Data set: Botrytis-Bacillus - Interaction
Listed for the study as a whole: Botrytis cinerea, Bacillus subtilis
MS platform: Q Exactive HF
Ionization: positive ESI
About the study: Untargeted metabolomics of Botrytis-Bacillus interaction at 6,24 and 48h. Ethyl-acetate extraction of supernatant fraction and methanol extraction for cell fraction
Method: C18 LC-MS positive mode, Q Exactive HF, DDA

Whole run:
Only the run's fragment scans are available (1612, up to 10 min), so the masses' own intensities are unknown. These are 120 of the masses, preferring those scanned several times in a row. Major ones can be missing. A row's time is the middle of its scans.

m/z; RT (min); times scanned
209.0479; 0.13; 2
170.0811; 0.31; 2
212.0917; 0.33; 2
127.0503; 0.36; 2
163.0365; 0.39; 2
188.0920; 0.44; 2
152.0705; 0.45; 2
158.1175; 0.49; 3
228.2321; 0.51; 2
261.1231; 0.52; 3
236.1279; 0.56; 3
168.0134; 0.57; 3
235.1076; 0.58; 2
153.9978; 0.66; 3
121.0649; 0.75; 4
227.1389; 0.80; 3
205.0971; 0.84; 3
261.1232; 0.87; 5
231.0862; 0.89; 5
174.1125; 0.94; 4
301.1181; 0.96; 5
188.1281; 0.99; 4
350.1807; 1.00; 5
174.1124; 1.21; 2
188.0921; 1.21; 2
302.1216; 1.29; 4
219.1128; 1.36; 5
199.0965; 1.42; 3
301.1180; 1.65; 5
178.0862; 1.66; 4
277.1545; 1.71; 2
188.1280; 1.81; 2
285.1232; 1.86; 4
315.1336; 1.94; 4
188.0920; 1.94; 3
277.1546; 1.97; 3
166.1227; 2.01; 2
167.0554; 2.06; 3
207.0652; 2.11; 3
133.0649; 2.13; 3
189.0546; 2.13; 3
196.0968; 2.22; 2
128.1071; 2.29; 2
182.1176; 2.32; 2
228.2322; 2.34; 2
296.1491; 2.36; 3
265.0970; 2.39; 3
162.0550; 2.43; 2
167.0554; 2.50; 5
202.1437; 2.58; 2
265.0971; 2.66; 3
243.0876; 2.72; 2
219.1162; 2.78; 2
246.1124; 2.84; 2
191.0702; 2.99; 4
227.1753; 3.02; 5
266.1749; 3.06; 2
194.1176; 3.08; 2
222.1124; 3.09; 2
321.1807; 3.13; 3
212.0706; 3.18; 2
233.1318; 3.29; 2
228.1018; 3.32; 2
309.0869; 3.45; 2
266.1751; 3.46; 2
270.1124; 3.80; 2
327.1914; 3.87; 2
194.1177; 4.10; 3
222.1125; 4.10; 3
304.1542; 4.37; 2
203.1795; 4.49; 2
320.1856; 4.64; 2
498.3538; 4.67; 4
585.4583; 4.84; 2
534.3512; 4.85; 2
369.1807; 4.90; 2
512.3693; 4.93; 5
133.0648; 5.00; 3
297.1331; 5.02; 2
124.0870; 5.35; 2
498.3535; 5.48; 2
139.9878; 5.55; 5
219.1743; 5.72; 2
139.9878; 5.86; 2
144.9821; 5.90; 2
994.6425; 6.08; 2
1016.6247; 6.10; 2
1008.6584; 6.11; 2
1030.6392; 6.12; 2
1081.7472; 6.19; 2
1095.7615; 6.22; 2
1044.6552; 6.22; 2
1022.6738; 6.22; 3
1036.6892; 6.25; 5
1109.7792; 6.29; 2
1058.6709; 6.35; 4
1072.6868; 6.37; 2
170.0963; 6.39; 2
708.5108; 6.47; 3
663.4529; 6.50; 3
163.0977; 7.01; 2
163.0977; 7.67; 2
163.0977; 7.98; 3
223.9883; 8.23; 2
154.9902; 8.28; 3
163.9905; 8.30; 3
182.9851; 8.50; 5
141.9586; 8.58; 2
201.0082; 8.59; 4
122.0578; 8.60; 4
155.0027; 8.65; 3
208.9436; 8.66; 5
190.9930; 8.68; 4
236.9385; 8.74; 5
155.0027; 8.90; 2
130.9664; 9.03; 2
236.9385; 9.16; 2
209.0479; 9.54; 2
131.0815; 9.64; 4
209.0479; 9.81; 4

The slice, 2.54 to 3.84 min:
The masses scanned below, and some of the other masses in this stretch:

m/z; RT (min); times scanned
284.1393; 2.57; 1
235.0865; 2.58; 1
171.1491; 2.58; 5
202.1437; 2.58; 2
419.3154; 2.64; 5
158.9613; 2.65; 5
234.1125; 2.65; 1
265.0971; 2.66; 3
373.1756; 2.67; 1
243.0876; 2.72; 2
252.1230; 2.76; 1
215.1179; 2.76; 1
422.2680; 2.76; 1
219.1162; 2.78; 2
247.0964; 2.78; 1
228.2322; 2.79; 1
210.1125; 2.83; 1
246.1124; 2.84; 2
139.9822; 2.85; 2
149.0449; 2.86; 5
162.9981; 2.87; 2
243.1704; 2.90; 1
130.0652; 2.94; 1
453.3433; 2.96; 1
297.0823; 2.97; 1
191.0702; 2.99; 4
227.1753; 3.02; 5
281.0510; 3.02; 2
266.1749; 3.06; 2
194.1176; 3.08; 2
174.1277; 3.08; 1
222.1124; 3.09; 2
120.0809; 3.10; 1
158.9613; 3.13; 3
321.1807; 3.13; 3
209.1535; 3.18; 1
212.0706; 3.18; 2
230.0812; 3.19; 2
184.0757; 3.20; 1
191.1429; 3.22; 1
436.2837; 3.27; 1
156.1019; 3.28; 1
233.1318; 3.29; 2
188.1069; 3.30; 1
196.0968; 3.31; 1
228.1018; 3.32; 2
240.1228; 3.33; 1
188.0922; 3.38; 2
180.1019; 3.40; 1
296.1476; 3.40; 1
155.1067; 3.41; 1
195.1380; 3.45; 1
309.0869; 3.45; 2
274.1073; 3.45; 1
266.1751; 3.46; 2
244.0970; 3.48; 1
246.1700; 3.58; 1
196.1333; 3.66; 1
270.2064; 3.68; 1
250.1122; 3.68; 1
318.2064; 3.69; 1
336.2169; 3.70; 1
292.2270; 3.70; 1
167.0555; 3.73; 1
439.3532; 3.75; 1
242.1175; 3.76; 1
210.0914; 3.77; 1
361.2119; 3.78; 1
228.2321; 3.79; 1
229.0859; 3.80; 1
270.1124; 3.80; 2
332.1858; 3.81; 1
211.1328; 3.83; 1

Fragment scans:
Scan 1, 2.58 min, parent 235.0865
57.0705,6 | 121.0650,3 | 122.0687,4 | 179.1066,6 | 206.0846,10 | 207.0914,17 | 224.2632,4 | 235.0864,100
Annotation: Ion formula probably C15H11N2O+. Confidence 0.72.
Assigned peaks:
  235.0864 precursor
  207.0914 C14H11N2+ loss of CO
  206.0846 C14H10N2+•

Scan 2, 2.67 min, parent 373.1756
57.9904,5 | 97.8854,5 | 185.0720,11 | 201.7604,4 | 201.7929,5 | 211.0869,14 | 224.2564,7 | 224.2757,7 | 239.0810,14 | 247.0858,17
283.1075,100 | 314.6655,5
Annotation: C20H25N2O5+; most likely C20H24N2O5 as [M+H]+. No structure assigned. Confidence 0.73.
Assigned peaks:
  283.1075 C16H15N2O3+ loss of C4H10O2
  239.0810 C14H11N2O2+
  211.0869 C13H11N2O+
  185.0720 C11H9N2O+

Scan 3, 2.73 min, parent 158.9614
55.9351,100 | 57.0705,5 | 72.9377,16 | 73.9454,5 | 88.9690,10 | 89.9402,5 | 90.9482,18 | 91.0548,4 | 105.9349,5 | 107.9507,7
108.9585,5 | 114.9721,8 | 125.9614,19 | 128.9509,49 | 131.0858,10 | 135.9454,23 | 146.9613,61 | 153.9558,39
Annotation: Reads as salt cluster ion. Confidence 0.80.

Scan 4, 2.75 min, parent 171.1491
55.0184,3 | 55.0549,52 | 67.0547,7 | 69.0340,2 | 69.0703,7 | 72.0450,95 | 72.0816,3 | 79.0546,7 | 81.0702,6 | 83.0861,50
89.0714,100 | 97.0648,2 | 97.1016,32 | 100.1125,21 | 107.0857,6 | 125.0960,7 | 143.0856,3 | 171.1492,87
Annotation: C9H19N2O+; most likely C9H18N2O as [M+H]+. No structure assigned. Confidence 0.89.
Assigned peaks:
  171.1492 precursor
  125.0960 C8H13O+ loss of CH6N2
  107.0857 C8H11+
  100.1125 C6H14N+ loss of C3H5NO
  97.1016 C7H13+ loss of C2H6N2O
  89.0714 C3H9N2O+ loss of C6H10
  83.0861 C6H11+ loss of C3H8N2O
  81.0702 C6H9+ loss of C3H10N2O
  79.0546 C6H7+
  72.0450 C3H6NO+ loss of C6H13N
  69.0703 C5H9+
  67.0547 C5H7+
  55.0549 C4H7+
Structure candidates for C9H18N2O [M+H]+, most likely first:
  3-Cyclohexyl-1,1-dimethylurea, CN(C)C(=O)NC1CCCCC1 0.48
  none of these 0.52

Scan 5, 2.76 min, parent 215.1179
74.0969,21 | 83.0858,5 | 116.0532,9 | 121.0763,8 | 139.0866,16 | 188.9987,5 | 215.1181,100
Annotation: C13H15N2O+; most likely C13H14N2O as [M+H]+. No structure assigned.

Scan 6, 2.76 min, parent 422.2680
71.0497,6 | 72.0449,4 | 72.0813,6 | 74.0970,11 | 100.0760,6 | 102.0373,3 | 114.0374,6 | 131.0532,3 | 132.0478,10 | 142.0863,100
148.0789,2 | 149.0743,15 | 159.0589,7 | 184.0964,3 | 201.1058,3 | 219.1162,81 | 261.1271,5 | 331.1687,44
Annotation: Small ions: 142.0863 C7H12NO2+, 100.0760 C5H10NO+, 74.0970 C4H12N+, 72.0813 C4H10N+, 71.0497 C4H7O+. Formula candidates: C19H40N3O5S+ 0.33.

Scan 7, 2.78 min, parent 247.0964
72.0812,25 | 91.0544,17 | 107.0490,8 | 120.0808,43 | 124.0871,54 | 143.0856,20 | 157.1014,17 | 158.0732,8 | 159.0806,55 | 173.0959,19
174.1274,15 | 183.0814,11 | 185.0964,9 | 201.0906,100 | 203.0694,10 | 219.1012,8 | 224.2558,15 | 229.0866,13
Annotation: Mass differences fit H2O to 229.0866, CH2O2 to 201.0906, CH2O2 + H2O to 183.0814, C2H2O3 to 173.0959. Small ions: 157.1014 C12H13+, 143.0856 C11H11+, 124.0871 C6H10N3+, 107.0490 C7H7O+, 91.0544 C7H7+, 72.0812 C4H10N+.

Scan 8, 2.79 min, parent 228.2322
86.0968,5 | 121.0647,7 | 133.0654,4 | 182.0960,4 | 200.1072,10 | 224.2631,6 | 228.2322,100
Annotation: The ion is C14H30NO+. This scan alone may not settle the call.

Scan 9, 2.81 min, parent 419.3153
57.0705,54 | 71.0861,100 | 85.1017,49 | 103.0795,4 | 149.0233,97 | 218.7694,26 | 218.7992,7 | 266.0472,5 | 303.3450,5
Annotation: C26H43O4+; most likely C26H42O4 as [M+H]+. No structure assigned. Confidence 0.97. Likely class: Benzene and substituted derivatives.
Assigned peaks:
  149.0233 C8H5O3+
  85.1017 C6H13+
  71.0861 C5H11+
  57.0705 C4H9+

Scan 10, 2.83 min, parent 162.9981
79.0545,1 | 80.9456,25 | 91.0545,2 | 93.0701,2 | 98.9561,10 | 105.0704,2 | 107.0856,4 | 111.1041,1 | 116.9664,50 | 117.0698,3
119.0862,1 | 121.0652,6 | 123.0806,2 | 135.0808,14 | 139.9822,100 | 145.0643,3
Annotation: Reads as inorganic or metal-containing ion. Confidence 0.80.

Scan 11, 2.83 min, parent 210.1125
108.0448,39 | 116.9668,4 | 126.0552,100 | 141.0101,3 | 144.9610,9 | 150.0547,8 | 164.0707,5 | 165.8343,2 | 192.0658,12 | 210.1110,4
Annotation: C11H16NO3+; most likely C11H15NO3 as [M+H]+. No structure assigned. Confidence 0.82.
Assigned peaks:
  210.1110 precursor
  164.0707 C9H10NO2+ loss of C2H6O
  150.0547 C8H8NO2+ loss of C3H8O
  126.0552 C6H8NO2+ loss of C5H8O
  108.0448 C6H6NO+

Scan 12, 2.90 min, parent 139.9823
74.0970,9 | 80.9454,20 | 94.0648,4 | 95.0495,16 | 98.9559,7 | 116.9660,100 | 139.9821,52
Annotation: Reads as inorganic or metal-containing ion. This scan alone may not settle the call. Confidence 0.78.

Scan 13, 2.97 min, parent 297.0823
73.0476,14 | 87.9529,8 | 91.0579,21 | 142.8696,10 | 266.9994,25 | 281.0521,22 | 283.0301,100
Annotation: Likely iron adduct ion: FeC10H25O4S+. Confidence 0.68.

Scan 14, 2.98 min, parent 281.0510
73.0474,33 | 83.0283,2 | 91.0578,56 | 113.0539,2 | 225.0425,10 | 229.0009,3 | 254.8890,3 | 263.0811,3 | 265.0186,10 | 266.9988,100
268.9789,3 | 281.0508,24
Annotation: Reads as siloxane background ion. Confidence 0.95.

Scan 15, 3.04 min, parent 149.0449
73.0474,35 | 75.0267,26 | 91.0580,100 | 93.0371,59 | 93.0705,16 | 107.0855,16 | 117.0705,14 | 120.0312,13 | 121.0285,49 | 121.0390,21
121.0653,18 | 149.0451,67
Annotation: No annotation.

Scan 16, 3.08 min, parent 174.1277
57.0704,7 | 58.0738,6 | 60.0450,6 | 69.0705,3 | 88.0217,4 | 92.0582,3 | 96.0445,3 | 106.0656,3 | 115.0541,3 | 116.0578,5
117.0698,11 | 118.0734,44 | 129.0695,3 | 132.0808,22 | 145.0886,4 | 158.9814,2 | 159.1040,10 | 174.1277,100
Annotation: C12H16N+; most likely C12H15N as [M+H]+. No structure assigned.

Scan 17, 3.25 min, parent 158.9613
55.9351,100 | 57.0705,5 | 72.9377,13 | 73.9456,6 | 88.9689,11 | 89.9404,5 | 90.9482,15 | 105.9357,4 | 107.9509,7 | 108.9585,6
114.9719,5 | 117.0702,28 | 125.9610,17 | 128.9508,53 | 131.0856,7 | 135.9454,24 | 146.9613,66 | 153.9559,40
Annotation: Reads as salt cluster ion. Confidence 0.80.

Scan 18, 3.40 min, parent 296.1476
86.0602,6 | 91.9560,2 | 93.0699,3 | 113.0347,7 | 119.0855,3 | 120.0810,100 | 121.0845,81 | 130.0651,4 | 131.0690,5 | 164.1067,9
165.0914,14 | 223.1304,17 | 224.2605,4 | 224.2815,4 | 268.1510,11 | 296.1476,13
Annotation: Small ions: 120.0810 C8H10N+, 86.0602 C4H8NO+.

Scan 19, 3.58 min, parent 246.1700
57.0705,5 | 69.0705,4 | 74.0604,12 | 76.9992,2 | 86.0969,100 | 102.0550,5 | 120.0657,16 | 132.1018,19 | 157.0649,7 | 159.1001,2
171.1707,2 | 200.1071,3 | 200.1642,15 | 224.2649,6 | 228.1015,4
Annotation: The ion is C12H24NO4+. Confidence 1.00. Likely class: Carboxylic acids and derivatives.
Assigned peaks:
  200.1642 C11H22NO2+ loss of CH2O2
  132.1018 C6H14NO2+
  120.0657 C4H10NO3+
  102.0550 C4H8NO2+
  86.0969 C5H12N+
  74.0604 C3H8NO+
  69.0705 C5H9+
  57.0705 C4H9+

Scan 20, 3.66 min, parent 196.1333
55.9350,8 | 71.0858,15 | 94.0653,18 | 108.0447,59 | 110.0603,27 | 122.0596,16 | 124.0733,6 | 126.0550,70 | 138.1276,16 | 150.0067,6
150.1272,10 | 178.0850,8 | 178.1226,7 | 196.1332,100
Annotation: The ion is C11H18NO2+. Confidence 1.00.
Assigned peaks:
  196.1332 precursor
  178.1226 C11H16NO+ loss of H2O
  150.1272 C10H16N+ loss of CH2O2
  138.1276 C9H16N+ loss of C2H2O2
  126.0550 C6H8NO2+ loss of C5H10
  122.0596 C7H8NO+ loss of C4H10O
  110.0603 C6H8NO+ loss of C5H10O
  108.0447 C6H6NO+ loss of C5H12O
  94.0653 C6H8N+
  71.0858 C5H11+

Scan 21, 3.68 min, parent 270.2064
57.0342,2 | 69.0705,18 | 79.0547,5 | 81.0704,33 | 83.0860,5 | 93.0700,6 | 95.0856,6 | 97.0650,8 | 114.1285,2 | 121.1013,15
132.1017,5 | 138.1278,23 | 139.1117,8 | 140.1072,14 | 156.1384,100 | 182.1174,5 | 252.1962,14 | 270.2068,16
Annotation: The ion is C15H28NO3+. Confidence 1.00.
Assigned peaks:
  270.2068 precursor
  252.1962 C15H26NO2+ loss of H2O
  182.1174 C10H16NO2+ loss of C5H12O
  156.1384 C9H18NO+
  140.1072 C8H14NO+
  139.1117 C9H15O+
  138.1278 C9H16N+
  132.1017 C6H14NO2+
  121.1013 C9H13+
  97.0650 C6H9O+
  95.0856 C7H11+
  93.0700 C7H9+
  83.0860 C6H11+
  81.0704 C6H9+
  79.0547 C6H7+
  69.0705 C5H9+

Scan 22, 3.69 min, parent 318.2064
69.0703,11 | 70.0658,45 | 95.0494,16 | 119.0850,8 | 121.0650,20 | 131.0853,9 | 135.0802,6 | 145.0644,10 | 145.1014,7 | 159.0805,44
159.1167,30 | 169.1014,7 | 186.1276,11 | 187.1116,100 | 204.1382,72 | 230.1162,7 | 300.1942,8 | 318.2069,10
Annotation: The ion is C19H28NO3+. Confidence 1.00.
Assigned peaks:
  318.2069 precursor
  204.1382 C13H18NO+
  187.1116 C13H15O+
  186.1276 C13H16N+
  169.1014 C13H13+
  159.1167 C12H15+
  159.0805 C11H11O+
  145.1014 C11H13+
  145.0644 C10H9O+
  135.0802 C9H11O+
  131.0853 C10H11+
  121.0650 C8H9O+
  119.0850 C9H11+
  95.0494 C6H7O+
  70.0658 C4H8N+
  69.0703 C5H9+

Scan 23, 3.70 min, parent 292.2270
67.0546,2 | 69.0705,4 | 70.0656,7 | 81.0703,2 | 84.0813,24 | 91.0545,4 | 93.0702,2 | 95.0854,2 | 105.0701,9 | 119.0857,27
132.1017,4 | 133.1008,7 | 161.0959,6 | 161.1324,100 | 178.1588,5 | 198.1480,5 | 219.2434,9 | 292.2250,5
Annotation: The ion is C18H30NO2+. Confidence 0.99.
Assigned peaks:
  292.2250 precursor
  178.1588 C12H20N+
  161.1324 C12H17+
  161.0959 C11H13O+
  133.1008 C10H13+
  132.1017 C6H14NO2+
  119.0857 C9H11+
  105.0701 C8H9+
  84.0813 C5H10N+
  70.0656 C4H8N+

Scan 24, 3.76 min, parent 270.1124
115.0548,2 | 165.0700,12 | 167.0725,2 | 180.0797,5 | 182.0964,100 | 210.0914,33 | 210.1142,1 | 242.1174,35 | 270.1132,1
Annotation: C16H16NO3+; most likely C16H15NO3 as [M+H]+. No structure assigned. Confidence 0.98.
Assigned peaks:
  270.1132 precursor
  242.1174 C15H16NO2+ loss of CO
  210.0914 C14H12NO+ loss of C2H4O2
  182.0964 C13H12N+ loss of C3H4O3
  165.0700 C13H9+

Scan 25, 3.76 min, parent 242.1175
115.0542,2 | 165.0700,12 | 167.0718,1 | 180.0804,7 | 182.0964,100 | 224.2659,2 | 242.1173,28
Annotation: The ion is C15H16NO2+. Confidence 1.00.
Assigned peaks:
  242.1173 precursor
  182.0964 C13H12N+ loss of C2H4O2
  180.0804 C13H10N+ loss of C2H6O2
  165.0700 C13H9+ loss of C2H7NO2

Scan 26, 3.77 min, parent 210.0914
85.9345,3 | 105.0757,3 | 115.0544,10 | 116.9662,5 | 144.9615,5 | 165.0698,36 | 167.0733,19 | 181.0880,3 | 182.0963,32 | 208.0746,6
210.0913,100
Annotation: The ion is C14H12NO+. Confidence 1.00.
Assigned peaks:
  210.0913 precursor
  182.0963 C13H12N+ loss of CO
  167.0733 C12H9N+•
  165.0698 C13H9+ loss of CH3NO
  115.0544 C9H7+ loss of C5H5NO

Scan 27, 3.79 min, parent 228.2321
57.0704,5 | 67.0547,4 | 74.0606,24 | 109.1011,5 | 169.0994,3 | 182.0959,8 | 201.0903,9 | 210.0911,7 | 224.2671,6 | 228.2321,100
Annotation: C14H30NO+; most likely C14H29NO as [M+H]+. No structure assigned. Confidence 0.94.
Assigned peaks:
  228.2321 precursor
  109.1011 C8H13+
  74.0606 C3H8NO+
  67.0547 C5H7+
  57.0704 C4H9+
Structure candidates for C14H29NO [M+H]+, most likely first:
  Tetradecanamide, CCCCCCCCCCCCCC(N)=O 0.25
  2-(dodec-1-enylamino)ethanol, CCCCCCCCCCC=CNCCO 0.04
  N-undecylpropanamide, CCCCCCCCCCCNC(=O)CC 0.04
  none of these 0.67

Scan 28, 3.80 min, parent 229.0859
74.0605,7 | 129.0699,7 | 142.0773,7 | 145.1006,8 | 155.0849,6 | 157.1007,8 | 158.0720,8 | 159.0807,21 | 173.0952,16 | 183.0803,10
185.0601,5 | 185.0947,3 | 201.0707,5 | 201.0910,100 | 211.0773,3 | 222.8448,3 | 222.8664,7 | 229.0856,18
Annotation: The ion is C14H13O3+. Confidence 1.00.
Assigned peaks:
  229.0856 precursor
  201.0910 C13H13O2+ loss of CO
  185.0601 C12H9O2+ loss of C2H4O
  183.0803 C13H11O+ loss of CH2O2
  159.0807 C11H11O+ loss of C3H2O2
  157.1007 C12H13+ loss of C2O3
  155.0849 C12H11+ loss of C2H2O3
  145.1006 C11H13+ loss of C3O3
  129.0699 C10H9+
Structure candidates, most likely first:
  trioxsalen, Cc1cc2cc3c(C)cc(=O)oc3c(C)c2o1 as [M+H]+ 0.27
  CC12CCCC(C=O)=C1C(=O)OC2c1ccoc1 as [M+H-H2O]+ 0.08
  Cc1c2c(cc3c1C(=O)C(C)(O)C3)COC(=O)C2 as [M+H-H2O]+ 0.06
  Cc1c2c(cc3c1C(=O)C(C)(O)C3)C(=O)OCC2 as [M+H-H2O]+ 0.04
  none of these 0.55

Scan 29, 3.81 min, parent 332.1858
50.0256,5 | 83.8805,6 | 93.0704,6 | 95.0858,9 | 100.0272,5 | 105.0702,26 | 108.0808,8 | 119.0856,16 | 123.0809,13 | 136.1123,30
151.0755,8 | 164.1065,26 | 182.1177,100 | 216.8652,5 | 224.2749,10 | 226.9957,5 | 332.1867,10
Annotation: The ion is C19H26NO4+. Confidence 1.00.
Assigned peaks:
  332.1867 precursor
  182.1177 C10H16NO2+
  164.1065 C10H14NO+
  151.0755 C9H11O2+
  136.1123 C9H14N+
  123.0809 C8H11O+
  119.0856 C9H11+
  108.0808 C7H10N+
  105.0702 C8H9+
  95.0858 C7H11+
  93.0704 C7H9+

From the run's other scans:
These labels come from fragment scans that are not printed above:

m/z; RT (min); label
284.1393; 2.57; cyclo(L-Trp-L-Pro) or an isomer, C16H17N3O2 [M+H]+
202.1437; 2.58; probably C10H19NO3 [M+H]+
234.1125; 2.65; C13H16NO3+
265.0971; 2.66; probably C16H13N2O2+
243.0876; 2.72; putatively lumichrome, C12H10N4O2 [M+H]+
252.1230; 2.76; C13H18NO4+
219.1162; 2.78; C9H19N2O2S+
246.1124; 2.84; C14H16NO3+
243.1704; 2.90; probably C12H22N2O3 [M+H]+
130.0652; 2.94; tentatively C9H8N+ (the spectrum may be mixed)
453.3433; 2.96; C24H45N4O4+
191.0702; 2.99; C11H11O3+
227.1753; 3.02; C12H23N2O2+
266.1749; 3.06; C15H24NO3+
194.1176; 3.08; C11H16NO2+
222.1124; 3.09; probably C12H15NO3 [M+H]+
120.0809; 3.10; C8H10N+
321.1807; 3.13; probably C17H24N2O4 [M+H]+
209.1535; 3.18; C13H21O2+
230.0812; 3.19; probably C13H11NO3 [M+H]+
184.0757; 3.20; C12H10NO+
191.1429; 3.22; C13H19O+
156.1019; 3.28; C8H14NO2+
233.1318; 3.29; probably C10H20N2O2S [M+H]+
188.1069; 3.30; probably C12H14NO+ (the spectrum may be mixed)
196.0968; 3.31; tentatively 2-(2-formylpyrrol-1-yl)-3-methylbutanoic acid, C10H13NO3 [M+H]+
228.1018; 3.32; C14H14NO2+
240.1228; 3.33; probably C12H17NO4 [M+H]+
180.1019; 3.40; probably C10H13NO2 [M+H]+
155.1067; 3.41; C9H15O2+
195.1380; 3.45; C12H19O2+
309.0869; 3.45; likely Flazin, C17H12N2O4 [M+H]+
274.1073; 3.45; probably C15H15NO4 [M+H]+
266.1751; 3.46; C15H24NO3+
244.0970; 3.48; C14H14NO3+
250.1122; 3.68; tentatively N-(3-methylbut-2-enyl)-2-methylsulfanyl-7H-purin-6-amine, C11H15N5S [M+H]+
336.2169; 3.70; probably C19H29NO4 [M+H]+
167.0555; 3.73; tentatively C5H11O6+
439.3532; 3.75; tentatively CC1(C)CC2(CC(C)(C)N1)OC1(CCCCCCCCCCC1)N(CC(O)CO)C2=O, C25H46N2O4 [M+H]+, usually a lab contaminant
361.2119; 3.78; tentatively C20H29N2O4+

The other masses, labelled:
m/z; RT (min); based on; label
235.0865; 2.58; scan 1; tentatively C15H11N2O+
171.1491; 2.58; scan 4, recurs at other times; probably C9H18N2O [M+H]+ (perhaps background, or a peak's tail)
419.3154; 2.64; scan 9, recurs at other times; probably C26H42O4 [M+H]+ (perhaps background, or a peak's tail)
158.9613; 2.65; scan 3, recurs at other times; probably a salt cluster ion (perhaps background, or a peak's tail)
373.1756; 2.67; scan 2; probably C20H24N2O5 [M+H]+
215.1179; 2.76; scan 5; probably C13H14N2O [M+H]+
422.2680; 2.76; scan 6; unlabelled
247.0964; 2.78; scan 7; unlabelled
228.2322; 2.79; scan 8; probably C14H30NO+
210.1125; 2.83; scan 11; probably C11H15NO3 [M+H]+
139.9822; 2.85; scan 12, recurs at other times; probably an inorganic or metal-containing ion (perhaps background, or a peak's tail)
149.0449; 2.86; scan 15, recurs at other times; unlabelled (perhaps background, or a peak's tail)
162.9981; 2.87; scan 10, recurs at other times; probably an inorganic or metal-containing ion (perhaps background, or a peak's tail)
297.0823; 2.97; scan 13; probably an iron adduct ion
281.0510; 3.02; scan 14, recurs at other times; probably a siloxane background ion (perhaps background, or a peak's tail)
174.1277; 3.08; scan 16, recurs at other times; probably C12H15N [M+H]+ (perhaps background, or a peak's tail)
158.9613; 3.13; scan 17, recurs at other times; probably a salt cluster ion (perhaps background, or a peak's tail)
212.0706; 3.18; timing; probably [M+H-H2O]+ of the molecule that gives 230.0812 (C13H11NO3)
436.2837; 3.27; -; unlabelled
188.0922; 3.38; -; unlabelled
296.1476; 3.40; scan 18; unlabelled
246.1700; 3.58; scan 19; C12H24NO4+
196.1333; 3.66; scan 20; C11H18NO2+
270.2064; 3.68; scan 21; C15H28NO3+
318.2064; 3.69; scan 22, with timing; probably [M+H-H2O]+ of the molecule that gives 336.2169 (C19H29NO4)
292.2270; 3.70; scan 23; C18H30NO2+
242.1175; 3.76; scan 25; C15H16NO2+
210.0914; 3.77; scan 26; C14H12NO+
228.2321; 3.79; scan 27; probably C14H29NO [M+H]+
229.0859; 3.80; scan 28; C14H13O3+
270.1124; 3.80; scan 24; probably C16H15NO3 [M+H]+
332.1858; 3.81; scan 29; C19H26NO4+
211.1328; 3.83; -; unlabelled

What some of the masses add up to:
- At 3.19 min, 2 masses probably come from one molecule, C13H11NO3: 230.0812 [M+H]+ and 212.0706 [M+H-H2O]+.
- At 3.70 min, 2 masses probably come from one molecule, C19H29NO4: 336.2169 [M+H]+ and 318.2064 [M+H-H2O]+.